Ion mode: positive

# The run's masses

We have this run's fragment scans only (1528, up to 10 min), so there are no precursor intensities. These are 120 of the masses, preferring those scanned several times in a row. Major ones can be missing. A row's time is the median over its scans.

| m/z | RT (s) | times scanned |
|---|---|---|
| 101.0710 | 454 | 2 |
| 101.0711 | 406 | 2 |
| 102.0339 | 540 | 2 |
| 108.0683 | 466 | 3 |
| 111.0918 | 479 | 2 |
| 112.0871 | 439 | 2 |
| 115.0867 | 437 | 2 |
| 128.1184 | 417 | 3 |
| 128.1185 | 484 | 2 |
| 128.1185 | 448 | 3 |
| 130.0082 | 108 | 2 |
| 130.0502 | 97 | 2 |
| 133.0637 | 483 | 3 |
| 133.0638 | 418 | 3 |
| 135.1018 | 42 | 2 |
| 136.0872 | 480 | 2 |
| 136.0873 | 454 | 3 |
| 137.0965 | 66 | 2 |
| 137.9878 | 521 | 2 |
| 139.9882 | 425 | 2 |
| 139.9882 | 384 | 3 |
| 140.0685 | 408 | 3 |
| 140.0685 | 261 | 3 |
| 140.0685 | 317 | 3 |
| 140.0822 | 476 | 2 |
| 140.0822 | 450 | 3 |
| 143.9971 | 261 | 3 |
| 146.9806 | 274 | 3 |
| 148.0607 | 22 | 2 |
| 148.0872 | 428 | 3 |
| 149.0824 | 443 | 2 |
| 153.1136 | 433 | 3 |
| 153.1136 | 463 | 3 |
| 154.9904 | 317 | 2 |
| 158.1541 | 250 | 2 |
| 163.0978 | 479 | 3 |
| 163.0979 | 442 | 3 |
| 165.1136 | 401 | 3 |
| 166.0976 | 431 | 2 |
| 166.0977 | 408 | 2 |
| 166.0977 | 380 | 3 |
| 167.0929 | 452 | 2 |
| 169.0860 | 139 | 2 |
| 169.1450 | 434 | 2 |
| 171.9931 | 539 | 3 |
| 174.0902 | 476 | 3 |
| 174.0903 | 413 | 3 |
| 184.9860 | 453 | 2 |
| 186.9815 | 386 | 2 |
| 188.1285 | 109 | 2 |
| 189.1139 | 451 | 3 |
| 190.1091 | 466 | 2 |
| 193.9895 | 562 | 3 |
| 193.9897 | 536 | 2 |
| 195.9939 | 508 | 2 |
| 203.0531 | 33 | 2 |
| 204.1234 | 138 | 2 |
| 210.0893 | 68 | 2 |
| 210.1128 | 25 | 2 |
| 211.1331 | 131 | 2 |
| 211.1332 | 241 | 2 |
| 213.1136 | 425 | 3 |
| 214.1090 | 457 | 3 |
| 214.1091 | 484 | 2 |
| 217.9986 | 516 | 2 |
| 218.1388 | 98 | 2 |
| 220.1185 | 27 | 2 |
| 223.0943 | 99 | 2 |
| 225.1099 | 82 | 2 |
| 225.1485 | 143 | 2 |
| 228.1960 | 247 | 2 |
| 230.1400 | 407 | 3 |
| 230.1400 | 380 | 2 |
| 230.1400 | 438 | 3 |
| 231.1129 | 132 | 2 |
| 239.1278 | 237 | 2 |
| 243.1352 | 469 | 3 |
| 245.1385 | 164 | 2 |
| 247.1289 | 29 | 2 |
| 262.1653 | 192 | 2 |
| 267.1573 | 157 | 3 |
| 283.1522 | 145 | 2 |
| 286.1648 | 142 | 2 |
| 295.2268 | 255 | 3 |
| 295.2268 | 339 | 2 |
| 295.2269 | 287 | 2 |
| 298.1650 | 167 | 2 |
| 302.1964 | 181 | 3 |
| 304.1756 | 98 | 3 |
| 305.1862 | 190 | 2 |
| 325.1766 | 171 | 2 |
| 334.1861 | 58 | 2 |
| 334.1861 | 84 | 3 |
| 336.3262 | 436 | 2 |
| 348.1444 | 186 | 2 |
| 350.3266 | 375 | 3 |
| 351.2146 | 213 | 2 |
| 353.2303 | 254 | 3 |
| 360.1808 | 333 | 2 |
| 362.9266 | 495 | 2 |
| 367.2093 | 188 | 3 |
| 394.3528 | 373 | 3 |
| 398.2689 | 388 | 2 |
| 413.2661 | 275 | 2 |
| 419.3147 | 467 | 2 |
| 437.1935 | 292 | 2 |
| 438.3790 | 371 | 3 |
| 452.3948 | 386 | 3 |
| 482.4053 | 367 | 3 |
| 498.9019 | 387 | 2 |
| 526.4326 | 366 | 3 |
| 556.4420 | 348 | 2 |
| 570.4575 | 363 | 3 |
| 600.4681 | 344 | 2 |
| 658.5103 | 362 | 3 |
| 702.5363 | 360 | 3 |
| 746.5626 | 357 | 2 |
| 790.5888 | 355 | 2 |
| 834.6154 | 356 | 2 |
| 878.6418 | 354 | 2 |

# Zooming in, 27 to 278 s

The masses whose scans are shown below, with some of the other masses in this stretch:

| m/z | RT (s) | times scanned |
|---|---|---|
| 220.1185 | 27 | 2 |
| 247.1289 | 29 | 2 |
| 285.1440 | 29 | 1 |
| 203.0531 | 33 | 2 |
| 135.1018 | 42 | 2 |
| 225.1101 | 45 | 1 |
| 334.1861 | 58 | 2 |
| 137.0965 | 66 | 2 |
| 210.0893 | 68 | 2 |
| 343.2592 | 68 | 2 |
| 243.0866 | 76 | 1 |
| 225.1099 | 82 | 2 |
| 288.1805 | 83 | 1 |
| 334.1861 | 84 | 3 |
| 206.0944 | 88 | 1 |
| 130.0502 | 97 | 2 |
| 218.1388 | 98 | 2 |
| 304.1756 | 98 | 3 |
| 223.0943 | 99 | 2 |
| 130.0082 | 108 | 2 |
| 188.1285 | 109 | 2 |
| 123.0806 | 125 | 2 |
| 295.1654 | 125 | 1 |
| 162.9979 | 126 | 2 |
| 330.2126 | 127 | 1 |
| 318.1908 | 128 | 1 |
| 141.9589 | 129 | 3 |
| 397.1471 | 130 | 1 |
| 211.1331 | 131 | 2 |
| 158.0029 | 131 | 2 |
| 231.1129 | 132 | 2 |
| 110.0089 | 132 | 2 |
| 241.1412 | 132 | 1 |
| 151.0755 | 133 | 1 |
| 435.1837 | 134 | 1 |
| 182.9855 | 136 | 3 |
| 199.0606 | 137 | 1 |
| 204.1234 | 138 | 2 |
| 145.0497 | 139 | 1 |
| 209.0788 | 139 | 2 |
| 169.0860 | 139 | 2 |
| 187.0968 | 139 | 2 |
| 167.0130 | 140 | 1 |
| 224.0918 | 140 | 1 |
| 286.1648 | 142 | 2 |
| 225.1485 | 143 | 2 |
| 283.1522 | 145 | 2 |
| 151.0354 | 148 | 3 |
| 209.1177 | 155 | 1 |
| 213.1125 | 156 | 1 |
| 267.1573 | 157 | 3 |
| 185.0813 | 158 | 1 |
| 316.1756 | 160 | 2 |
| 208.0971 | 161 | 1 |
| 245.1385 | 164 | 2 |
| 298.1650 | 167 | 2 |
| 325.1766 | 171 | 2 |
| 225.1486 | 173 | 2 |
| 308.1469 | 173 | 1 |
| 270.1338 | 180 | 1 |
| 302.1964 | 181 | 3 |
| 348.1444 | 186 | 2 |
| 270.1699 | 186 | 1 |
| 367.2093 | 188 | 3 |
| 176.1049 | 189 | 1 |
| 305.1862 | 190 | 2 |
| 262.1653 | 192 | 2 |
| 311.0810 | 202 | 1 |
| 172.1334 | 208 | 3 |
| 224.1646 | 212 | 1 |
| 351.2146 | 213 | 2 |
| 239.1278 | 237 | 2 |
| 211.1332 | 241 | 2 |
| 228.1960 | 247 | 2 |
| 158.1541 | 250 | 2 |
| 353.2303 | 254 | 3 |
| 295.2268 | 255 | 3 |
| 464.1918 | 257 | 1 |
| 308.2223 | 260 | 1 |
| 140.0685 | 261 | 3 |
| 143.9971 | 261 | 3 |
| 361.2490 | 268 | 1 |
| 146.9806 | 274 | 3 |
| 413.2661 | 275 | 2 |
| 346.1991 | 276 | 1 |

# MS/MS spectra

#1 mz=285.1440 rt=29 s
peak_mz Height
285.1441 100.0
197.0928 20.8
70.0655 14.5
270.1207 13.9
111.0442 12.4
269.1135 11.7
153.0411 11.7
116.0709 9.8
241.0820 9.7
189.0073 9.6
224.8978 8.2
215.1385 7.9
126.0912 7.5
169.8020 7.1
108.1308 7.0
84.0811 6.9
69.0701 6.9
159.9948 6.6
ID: Likely Palythene, CC=CNC1=C(OC)C(=NCC(=O)O)CC(O)(CO)C1 (C13H20N2O5, [M+H]+). A better scan would help confirm this.
Fragment ions: 285.1441 precursor; 270.1207 C12H18N2O5+•; 269.1135 C12H17N2O5+ loss of CH4; 241.0820 C10H13N2O5+ loss of C3H8; 215.1385 C10H19N2O3+ loss of C3H2O2; 197.0928 C9H13N2O3+ loss of C4H8O2; 126.0912 C7H12NO+; 116.0709 C5H10NO2+; 111.0442 C6H7O2+; 84.0811 C5H10N+; 70.0655 C4H8N+; 69.0701 C5H9+
Possible structures for C13H20N2O5 [M+H]+ (probability): Palythene, CC=CNC1=C(OC)C(=NCC(=O)O)CC(O)(CO)C1: 0.77; other: 0.23

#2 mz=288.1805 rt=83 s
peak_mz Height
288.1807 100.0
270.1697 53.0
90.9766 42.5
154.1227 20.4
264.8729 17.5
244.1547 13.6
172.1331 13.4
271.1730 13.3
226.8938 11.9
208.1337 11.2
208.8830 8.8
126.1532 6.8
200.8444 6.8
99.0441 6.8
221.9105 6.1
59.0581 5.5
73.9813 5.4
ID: The ion is C14H26NO5+. A better scan would help confirm this.

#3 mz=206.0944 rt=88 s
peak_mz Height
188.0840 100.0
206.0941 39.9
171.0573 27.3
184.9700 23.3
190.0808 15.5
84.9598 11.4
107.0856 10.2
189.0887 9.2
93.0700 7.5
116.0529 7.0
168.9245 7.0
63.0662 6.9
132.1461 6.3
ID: Precursor loses H2O to 188.0840, H2O + NH3 to 171.0573. Small ions: 107.0856 C8H11+, 93.0700 C7H9+. Candidate ion formulas, none certain: C9H17ClNO2+ 0.10. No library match.

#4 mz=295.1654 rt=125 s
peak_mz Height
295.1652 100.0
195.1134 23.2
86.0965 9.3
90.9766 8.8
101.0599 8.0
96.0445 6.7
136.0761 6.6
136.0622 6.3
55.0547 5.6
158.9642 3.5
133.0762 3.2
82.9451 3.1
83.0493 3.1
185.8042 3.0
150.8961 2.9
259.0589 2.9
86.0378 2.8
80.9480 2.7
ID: Ion formula probably C15H23N2O4+.
Fragment ions: 295.1652 precursor; 195.1134 C10H15N2O2+; 136.0761 C8H10NO+; 133.0762 C8H9N2+; 101.0599 C5H9O2+; 96.0445 C5H6NO+; 86.0965 C5H12N+; 83.0493 C5H7O+; 55.0547 C4H7+

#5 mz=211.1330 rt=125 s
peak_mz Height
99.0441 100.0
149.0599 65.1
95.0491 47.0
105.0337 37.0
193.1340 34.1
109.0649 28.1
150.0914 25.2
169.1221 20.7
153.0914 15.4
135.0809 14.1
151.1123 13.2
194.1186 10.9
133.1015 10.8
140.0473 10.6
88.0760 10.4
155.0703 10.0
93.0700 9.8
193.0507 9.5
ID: C12H19O3+; most likely C12H18O3 as [M+H]+. No structure assigned.
Fragment ions: 169.1221 C10H17O2+ loss of C2H2O; 155.0703 C8H11O3+ loss of C4H8; 153.0914 C9H13O2+ loss of C3H6O; 151.1123 C10H15O+ loss of C2H4O2; 149.0599 C9H9O2+; 140.0473 C7H8O3+•; 135.0809 C9H11O+ loss of C3H8O2; 133.1015 C10H13+ loss of C2H6O3; 109.0649 C7H9O+; 105.0337 C7H5O+; 99.0441 C5H7O2+; 95.0491 C6H7O+; 93.0700 C7H9+

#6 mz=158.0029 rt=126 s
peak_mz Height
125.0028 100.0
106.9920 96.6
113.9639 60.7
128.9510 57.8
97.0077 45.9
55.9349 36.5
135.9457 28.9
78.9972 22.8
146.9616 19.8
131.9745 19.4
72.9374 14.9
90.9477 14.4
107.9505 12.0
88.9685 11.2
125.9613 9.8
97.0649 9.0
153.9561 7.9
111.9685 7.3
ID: Probably not a sample metabolite as such: iron adduct ion, FeC5H10O2+. A better scan would help confirm this.

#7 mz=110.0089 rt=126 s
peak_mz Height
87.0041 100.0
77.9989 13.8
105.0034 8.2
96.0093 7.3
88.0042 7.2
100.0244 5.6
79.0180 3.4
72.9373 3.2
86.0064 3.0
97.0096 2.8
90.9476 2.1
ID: Probably not a sample metabolite as such: magnesium adduct ion, MgC3H4NO2+.

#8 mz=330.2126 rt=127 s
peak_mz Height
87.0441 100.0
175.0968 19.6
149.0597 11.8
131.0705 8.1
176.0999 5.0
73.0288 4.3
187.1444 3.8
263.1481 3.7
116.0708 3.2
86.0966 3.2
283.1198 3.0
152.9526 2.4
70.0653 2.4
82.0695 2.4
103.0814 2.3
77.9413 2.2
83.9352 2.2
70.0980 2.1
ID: Ion formula probably C14H28N5O4+. This spectrum alone may not be enough to confirm it.
Fragment ions: 175.0968 C8H15O4+; 149.0597 C9H9O2+; 131.0705 C6H11O3+; 87.0441 C4H7O2+; 73.0288 C3H5O2+

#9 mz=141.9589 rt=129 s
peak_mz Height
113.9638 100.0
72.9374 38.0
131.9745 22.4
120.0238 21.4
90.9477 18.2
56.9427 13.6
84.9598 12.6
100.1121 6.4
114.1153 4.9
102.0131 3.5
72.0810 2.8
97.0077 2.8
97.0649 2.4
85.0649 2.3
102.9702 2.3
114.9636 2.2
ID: Likely inorganic or metal-containing ion.

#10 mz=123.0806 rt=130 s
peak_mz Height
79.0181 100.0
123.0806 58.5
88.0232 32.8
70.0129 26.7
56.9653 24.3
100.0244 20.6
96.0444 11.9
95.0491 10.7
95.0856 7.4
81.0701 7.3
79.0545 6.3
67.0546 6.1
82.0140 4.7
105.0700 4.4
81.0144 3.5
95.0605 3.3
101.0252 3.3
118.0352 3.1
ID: C8H11O+; most likely C8H10O as [M+H]+. No structure assigned.

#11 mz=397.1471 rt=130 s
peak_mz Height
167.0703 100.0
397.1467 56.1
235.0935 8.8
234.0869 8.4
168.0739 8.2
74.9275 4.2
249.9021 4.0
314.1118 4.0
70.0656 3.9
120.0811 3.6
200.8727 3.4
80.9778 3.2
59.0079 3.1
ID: Tentatively Dihydrosyringin, COc1cc(CCCO)cc(OC)c1OC1OC(CO)C(O)C(O)C1O or a related isomer (C17H26O9, [M+Na]+).
Fragment ions: 397.1467 precursor; 235.0935 C11H16NaO4+; 167.0703 C9H11O3+
Possible structures for C17H26O9 [M+Na]+ (probability): Dihydrosyringin, COc1cc(CCCO)cc(OC)c1OC1OC(CO)C(O)C(O)C1O: 0.43; other: 0.57

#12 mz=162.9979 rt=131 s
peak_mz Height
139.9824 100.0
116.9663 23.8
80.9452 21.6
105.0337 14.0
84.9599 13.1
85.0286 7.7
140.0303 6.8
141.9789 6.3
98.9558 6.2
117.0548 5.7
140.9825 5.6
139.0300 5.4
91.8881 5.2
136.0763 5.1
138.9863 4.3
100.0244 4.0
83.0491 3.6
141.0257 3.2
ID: Likely inorganic or metal-containing ion.

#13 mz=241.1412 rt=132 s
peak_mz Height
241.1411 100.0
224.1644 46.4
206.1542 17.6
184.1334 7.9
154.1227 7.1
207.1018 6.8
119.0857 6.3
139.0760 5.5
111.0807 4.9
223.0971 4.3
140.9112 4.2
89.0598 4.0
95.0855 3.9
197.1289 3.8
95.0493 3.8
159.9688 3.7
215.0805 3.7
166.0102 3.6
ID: The ion is C11H22NaO4+. This ion alone may not settle the call.

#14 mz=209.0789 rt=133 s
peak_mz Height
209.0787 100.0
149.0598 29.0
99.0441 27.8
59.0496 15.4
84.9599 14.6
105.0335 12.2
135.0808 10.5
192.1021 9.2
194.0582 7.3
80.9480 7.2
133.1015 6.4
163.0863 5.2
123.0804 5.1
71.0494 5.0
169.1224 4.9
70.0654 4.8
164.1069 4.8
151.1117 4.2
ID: Small ions: 123.0804 C8H11O+, 99.0441 C5H7O2+, 71.0494 C4H7O+, 70.0654 C4H8N+, 59.0496 C3H7O+. No formula scored well. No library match.

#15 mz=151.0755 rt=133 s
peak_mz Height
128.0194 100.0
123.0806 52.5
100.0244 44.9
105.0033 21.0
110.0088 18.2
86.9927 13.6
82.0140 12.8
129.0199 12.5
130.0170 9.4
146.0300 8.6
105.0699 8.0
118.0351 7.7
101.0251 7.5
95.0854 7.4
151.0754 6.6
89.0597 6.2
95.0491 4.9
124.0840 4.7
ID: The ion is C9H11O2+. Much of the strong signal is not assigned to this ion.

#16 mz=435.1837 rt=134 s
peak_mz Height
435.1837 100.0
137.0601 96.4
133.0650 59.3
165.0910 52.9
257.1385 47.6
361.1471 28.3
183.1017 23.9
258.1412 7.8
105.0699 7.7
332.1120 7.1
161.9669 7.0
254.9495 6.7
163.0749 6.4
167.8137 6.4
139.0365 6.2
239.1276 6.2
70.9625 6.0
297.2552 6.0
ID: C17H32NaO11+; most likely C17H32O11 as [M+Na]+. No structure assigned. Likely class: Organooxygen compounds. This ion alone may not settle the call.
Fragment ions: 435.1837 precursor; 361.1471 C14H26NaO9+ loss of C3H6O2; 257.1385 C13H21O5+; 239.1276 C13H19O4+; 183.1017 C10H15O3+; 165.0910 C10H13O2+; 163.0749 C10H11O2+; 139.0365 C5H8NaO3+; 137.0601 C8H9O2+; 133.0650 C9H9O+; 105.0699 C8H9+

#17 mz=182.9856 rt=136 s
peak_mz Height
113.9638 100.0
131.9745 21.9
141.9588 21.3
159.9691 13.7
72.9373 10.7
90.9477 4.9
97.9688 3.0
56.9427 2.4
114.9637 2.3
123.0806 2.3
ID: Likely inorganic or metal-containing ion.

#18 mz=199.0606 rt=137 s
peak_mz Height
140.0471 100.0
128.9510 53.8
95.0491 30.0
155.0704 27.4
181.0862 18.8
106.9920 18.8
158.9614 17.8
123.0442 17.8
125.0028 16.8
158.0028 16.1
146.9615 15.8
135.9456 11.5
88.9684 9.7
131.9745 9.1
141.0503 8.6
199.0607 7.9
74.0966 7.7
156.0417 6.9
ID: Tentatively Syringic acid, COc1cc(C(=O)O)cc(OC)c1O or a related isomer (C9H10O5, [M+H]+). Likely class: Benzene and substituted derivatives.
Fragment ions: 199.0607 precursor; 155.0704 C8H11O3+ loss of CO2; 140.0471 C7H8O3+•; 123.0442 C7H7O2+ loss of C2H4O3; 95.0491 C6H7O+
Possible structures for C9H10O5 [M+H]+ (probability): Syringic acid, COc1cc(C(=O)O)cc(OC)c1O: 0.21; 3-Hydroxy-4,5-dimethoxybenzoic acid, COc1cc(C(=O)O)cc(O)c1OC: 0.12; other: 0.67

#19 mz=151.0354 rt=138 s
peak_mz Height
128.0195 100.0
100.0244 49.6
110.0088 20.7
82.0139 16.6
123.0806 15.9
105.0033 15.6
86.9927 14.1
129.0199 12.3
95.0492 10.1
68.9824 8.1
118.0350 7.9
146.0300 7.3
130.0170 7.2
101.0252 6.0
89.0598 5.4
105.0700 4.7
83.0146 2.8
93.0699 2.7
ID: Probably not a sample metabolite as such: magnesium adduct ion, MgC5H7N2O2+.

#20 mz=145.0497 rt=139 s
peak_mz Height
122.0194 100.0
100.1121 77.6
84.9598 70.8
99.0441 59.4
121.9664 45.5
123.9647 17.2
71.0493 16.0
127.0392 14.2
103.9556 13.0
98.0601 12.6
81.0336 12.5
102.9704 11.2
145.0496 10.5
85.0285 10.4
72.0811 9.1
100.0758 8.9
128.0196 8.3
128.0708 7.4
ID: The ion is C6H9O4+. Much of the strong signal is not assigned to this ion.

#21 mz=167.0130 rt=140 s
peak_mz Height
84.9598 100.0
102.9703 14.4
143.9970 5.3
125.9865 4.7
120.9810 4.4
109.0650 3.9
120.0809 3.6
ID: Likely inorganic or metal-containing ion.

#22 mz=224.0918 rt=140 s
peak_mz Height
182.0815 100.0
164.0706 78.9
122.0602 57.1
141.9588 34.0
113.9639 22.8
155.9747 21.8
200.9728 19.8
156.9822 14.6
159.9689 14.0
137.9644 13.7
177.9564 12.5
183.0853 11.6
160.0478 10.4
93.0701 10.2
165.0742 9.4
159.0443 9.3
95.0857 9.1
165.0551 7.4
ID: C11H14NO4+; most likely C11H13NO4 as [M+H]+. No structure assigned. A better scan would help confirm this.
Fragment ions: 182.0815 C9H12NO3+ loss of C2H2O; 165.0551 C9H9O3+ loss of C2H5NO; 164.0706 C9H10NO2+ loss of C2H4O2; 159.0443 C10H7O2+; 122.0602 C7H8NO+; 95.0857 C7H11+; 93.0701 C7H9+

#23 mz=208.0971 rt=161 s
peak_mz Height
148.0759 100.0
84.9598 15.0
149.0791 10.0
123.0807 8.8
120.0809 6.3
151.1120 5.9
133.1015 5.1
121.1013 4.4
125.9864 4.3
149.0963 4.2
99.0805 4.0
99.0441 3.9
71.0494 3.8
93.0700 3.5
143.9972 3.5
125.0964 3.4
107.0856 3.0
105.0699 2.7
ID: C11H14NO3+; most likely C11H13NO3 as [M+H]+. No structure assigned. A better scan would help confirm this.
Fragment ions: 149.0963 C10H13O+ loss of CHNO2; 148.0759 C9H10NO+ loss of C2H4O2; 133.1015 C10H13+ loss of CHNO3; 123.0807 C8H11O+ loss of C3H3NO2; 121.1013 C9H13+ loss of C2HNO3; 120.0809 C8H10N+ loss of C3H4O3

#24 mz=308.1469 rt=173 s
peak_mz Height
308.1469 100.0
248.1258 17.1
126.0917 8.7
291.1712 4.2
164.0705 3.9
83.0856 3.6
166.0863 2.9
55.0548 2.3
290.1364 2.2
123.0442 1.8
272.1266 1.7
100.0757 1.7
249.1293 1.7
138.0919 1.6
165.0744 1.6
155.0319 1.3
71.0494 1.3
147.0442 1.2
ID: Ion formula probably C14H23NNaO5+.
Fragment ions: 308.1469 precursor; 290.1364 C14H21NNaO4+ loss of H2O; 248.1258 C12H19NNaO3+ loss of C2H4O2; 166.0863 C9H12NO2+; 164.0705 C9H10NO2+; 155.0319 C5H8NaO4+; 147.0442 C9H7O2+; 138.0919 C8H12NO+; 126.0917 C7H12NO+; 123.0442 C7H7O2+; 100.0757 C5H10NO+; 83.0856 C6H11+; 71.0494 C4H7O+; 55.0548 C4H7+

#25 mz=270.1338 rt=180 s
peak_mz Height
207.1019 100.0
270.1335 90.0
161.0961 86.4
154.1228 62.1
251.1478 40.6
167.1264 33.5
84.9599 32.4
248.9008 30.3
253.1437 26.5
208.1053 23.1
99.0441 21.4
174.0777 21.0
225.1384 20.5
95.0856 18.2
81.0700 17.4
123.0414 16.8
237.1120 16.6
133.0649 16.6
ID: The ion is C13H20NO5+. A better scan would help confirm this.
Fragment ions: 270.1335 precursor; 207.1019 C12H15O3+ loss of CH5NO2; 161.0961 C11H13O+; 154.1228 C9H16NO+; 133.0649 C9H9O+; 99.0441 C5H7O2+; 95.0856 C7H11+; 81.0700 C6H9+

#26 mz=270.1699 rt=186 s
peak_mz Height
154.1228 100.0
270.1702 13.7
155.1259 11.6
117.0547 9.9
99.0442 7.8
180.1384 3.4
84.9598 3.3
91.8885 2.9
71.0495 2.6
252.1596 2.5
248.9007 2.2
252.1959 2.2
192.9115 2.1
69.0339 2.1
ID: C14H24NO4+; most likely C14H23NO4 as [M+H]+. No structure assigned.
Fragment ions: 270.1702 precursor; 154.1228 C9H16NO+; 117.0547 C5H9O3+; 99.0442 C5H7O2+

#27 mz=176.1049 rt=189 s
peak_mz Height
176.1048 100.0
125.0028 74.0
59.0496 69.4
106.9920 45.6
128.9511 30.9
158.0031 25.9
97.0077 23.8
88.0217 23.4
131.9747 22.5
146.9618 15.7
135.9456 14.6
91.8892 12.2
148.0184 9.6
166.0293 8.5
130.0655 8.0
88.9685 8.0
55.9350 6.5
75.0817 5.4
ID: Ion formula probably C9H15NNaO+. This ion alone may not settle the call. Much of the strong signal is not assigned to this ion.

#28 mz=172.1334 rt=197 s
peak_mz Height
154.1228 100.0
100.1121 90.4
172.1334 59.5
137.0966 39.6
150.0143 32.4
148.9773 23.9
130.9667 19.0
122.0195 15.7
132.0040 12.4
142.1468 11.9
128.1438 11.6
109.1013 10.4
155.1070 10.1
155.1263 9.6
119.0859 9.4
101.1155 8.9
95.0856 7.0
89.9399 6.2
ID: Likely gabapentin, NCC1(CC(=O)O)CCCCC1 (C9H17NO2, [M+H]+).
Fragment ions: 172.1334 precursor; 155.1070 C9H15O2+ loss of NH3; 154.1228 C9H16NO+ loss of H2O; 137.0966 C9H13O+ loss of H2O + NH3; 128.1438 C8H18N+ loss of CO2; 119.0859 C9H11+ loss of 2 H2O + NH3; 109.1013 C8H13+ loss of CH5NO2; 100.1121 C6H14N+ loss of C3H4O2; 95.0856 C7H11+ loss of C2H7NO2
Possible structures for C9H17NO2 [M+H]+ (probability): gabapentin, NCC1(CC(=O)O)CCCCC1: 0.89; other: 0.11

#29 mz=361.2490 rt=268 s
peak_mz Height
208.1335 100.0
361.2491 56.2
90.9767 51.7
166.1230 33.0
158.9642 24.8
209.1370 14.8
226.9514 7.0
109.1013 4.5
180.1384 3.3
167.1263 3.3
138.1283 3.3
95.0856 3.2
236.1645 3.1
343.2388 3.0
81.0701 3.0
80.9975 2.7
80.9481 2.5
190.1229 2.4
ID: Ion formula probably C21H33N2O3+.
Fragment ions: 361.2491 precursor; 208.1335 C12H18NO2+; 166.1230 C10H16NO+; 109.1013 C8H13+
Possible structures for C21H32N2O3 [M+H]+ (probability): O=C(CN1CC2(CCCCC2)CC1=O)CN1CC2(CCCCC2)CC1=O (in silico): 0.13; other: 0.87

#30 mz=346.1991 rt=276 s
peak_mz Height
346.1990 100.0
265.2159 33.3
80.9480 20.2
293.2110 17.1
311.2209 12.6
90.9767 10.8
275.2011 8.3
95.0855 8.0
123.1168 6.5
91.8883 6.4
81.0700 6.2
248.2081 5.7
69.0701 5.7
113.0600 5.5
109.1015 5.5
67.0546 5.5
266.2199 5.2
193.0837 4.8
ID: Ion formula probably C18H29NNaO4+. This ion alone may not settle the call.
Fragment ions: 346.1990 precursor; 293.2110 C18H29O3+ loss of NNaO; 275.2011 C18H27O2+ loss of H2NNaO2; 265.2159 C17H29O2+ loss of CNNaO2; 193.0837 C9H14NaO3+; 123.1168 C9H15+; 113.0600 C6H9O2+; 109.1015 C8H13+; 95.0855 C7H11+; 81.0700 C6H9+; 69.0701 C5H9+; 67.0546 C5H7+

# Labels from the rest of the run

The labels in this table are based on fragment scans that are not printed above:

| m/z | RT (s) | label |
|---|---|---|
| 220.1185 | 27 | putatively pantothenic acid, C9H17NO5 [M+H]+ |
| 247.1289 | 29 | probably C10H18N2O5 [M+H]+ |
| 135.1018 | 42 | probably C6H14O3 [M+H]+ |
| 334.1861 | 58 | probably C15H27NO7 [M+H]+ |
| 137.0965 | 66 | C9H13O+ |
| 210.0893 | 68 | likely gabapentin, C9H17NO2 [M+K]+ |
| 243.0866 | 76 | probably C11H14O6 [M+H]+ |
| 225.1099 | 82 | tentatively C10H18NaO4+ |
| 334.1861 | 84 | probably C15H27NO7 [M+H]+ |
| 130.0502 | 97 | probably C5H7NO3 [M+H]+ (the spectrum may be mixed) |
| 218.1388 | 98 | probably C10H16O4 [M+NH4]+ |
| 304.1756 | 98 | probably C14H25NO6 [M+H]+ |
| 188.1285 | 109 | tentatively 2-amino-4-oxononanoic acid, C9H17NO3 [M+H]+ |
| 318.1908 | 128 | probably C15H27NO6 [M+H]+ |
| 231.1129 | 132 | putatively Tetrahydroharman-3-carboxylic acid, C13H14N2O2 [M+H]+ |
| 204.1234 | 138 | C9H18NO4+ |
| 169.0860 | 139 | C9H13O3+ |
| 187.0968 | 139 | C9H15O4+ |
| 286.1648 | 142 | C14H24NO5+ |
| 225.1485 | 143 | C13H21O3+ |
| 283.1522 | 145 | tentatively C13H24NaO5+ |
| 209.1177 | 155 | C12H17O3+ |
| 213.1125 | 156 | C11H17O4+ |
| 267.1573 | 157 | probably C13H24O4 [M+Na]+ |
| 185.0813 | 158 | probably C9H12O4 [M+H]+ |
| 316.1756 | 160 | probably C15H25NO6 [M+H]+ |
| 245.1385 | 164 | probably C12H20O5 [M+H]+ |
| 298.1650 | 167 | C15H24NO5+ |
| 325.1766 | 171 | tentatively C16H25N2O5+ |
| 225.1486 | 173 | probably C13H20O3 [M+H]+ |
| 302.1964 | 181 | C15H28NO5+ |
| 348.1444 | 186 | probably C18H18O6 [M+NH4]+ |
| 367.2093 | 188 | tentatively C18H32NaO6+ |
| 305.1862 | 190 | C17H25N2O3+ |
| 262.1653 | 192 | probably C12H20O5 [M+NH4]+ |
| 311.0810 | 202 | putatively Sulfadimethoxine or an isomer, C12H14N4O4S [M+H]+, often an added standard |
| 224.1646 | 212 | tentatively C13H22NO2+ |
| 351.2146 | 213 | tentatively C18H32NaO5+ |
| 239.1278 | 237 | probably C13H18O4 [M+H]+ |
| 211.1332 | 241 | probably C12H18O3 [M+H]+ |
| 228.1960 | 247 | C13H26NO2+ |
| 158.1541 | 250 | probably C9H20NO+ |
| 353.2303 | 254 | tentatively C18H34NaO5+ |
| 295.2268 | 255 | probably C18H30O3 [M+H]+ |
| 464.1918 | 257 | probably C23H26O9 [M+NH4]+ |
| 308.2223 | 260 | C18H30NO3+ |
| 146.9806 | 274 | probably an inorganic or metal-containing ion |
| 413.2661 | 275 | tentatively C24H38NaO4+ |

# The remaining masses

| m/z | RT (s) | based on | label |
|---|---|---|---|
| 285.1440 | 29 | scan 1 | likely Palythene, C13H20N2O5 [M+H]+ |
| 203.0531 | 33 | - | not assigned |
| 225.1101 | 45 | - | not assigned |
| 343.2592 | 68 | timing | probably [2M+H]+ of the molecule that gives 210.0893 (likely gabapentin) |
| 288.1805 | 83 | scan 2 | probably C14H26NO5+ |
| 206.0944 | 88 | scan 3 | not assigned |
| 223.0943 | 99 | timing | probably [M+Na]+ of the molecule that gives 218.1388 (C10H16O4) |
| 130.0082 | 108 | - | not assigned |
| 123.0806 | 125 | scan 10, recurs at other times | probably C8H10O [M+H]+ (perhaps background, or a peak's tail) |
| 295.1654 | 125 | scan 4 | tentatively C15H23N2O4+ |
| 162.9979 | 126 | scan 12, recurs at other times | probably an inorganic or metal-containing ion (perhaps background, or a peak's tail) |
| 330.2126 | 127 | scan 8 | tentatively C14H28N5O4+ |
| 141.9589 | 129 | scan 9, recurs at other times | probably an inorganic or metal-containing ion (perhaps background, or a peak's tail) |
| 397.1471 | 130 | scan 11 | tentatively Dihydrosyringin or an isomer, C17H26O9 [M+Na]+ |
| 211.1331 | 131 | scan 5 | probably C12H18O3 [M+H]+ |
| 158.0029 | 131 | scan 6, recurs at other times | probably an iron adduct ion (perhaps background, or a peak's tail) |
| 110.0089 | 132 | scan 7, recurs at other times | probably a magnesium adduct ion (perhaps background, or a peak's tail) |
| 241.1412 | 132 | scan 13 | probably C11H22NaO4+ |
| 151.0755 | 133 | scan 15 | probably C9H11O2+ (the spectrum may be mixed) |
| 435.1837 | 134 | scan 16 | probably C17H32O11 [M+Na]+ |
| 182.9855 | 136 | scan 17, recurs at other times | probably an inorganic or metal-containing ion (perhaps background, or a peak's tail) |
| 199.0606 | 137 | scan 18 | tentatively Syringic acid or an isomer, C9H10O5 [M+H]+ |
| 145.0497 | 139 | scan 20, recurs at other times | probably C6H9O4+ (the spectrum may be mixed) (perhaps background, or a peak's tail) |
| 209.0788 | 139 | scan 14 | not assigned |
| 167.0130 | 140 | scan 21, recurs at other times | probably an inorganic or metal-containing ion (perhaps background, or a peak's tail) |
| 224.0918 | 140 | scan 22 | probably C11H13NO4 [M+H]+ |
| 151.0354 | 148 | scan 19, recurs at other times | probably a magnesium adduct ion (perhaps background, or a peak's tail) |
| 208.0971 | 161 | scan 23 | probably C11H13NO3 [M+H]+ |
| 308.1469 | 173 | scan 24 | tentatively C14H23NNaO5+ |
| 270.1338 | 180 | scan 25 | probably C13H20NO5+ |
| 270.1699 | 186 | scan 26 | probably C14H23NO4 [M+H]+ |
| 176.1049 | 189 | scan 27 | tentatively C9H15NNaO+ (the spectrum may be mixed) |
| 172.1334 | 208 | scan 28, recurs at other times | likely gabapentin, C9H17NO2 [M+H]+ (perhaps background, or a peak's tail) |
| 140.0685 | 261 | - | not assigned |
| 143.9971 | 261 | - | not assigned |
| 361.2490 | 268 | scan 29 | tentatively C21H33N2O3+ |
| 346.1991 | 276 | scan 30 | tentatively C18H29NNaO4+ |

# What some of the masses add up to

- At 68 s, 2 masses probably come from one molecule, likely gabapentin (C9H17NO2): 210.0893 [M+K]+ and 343.2592 [2M+H]+.
- At 98 s, 2 masses probably come from one molecule, C10H16O4: 218.1388 [M+NH4]+ and 223.0943 [M+Na]+.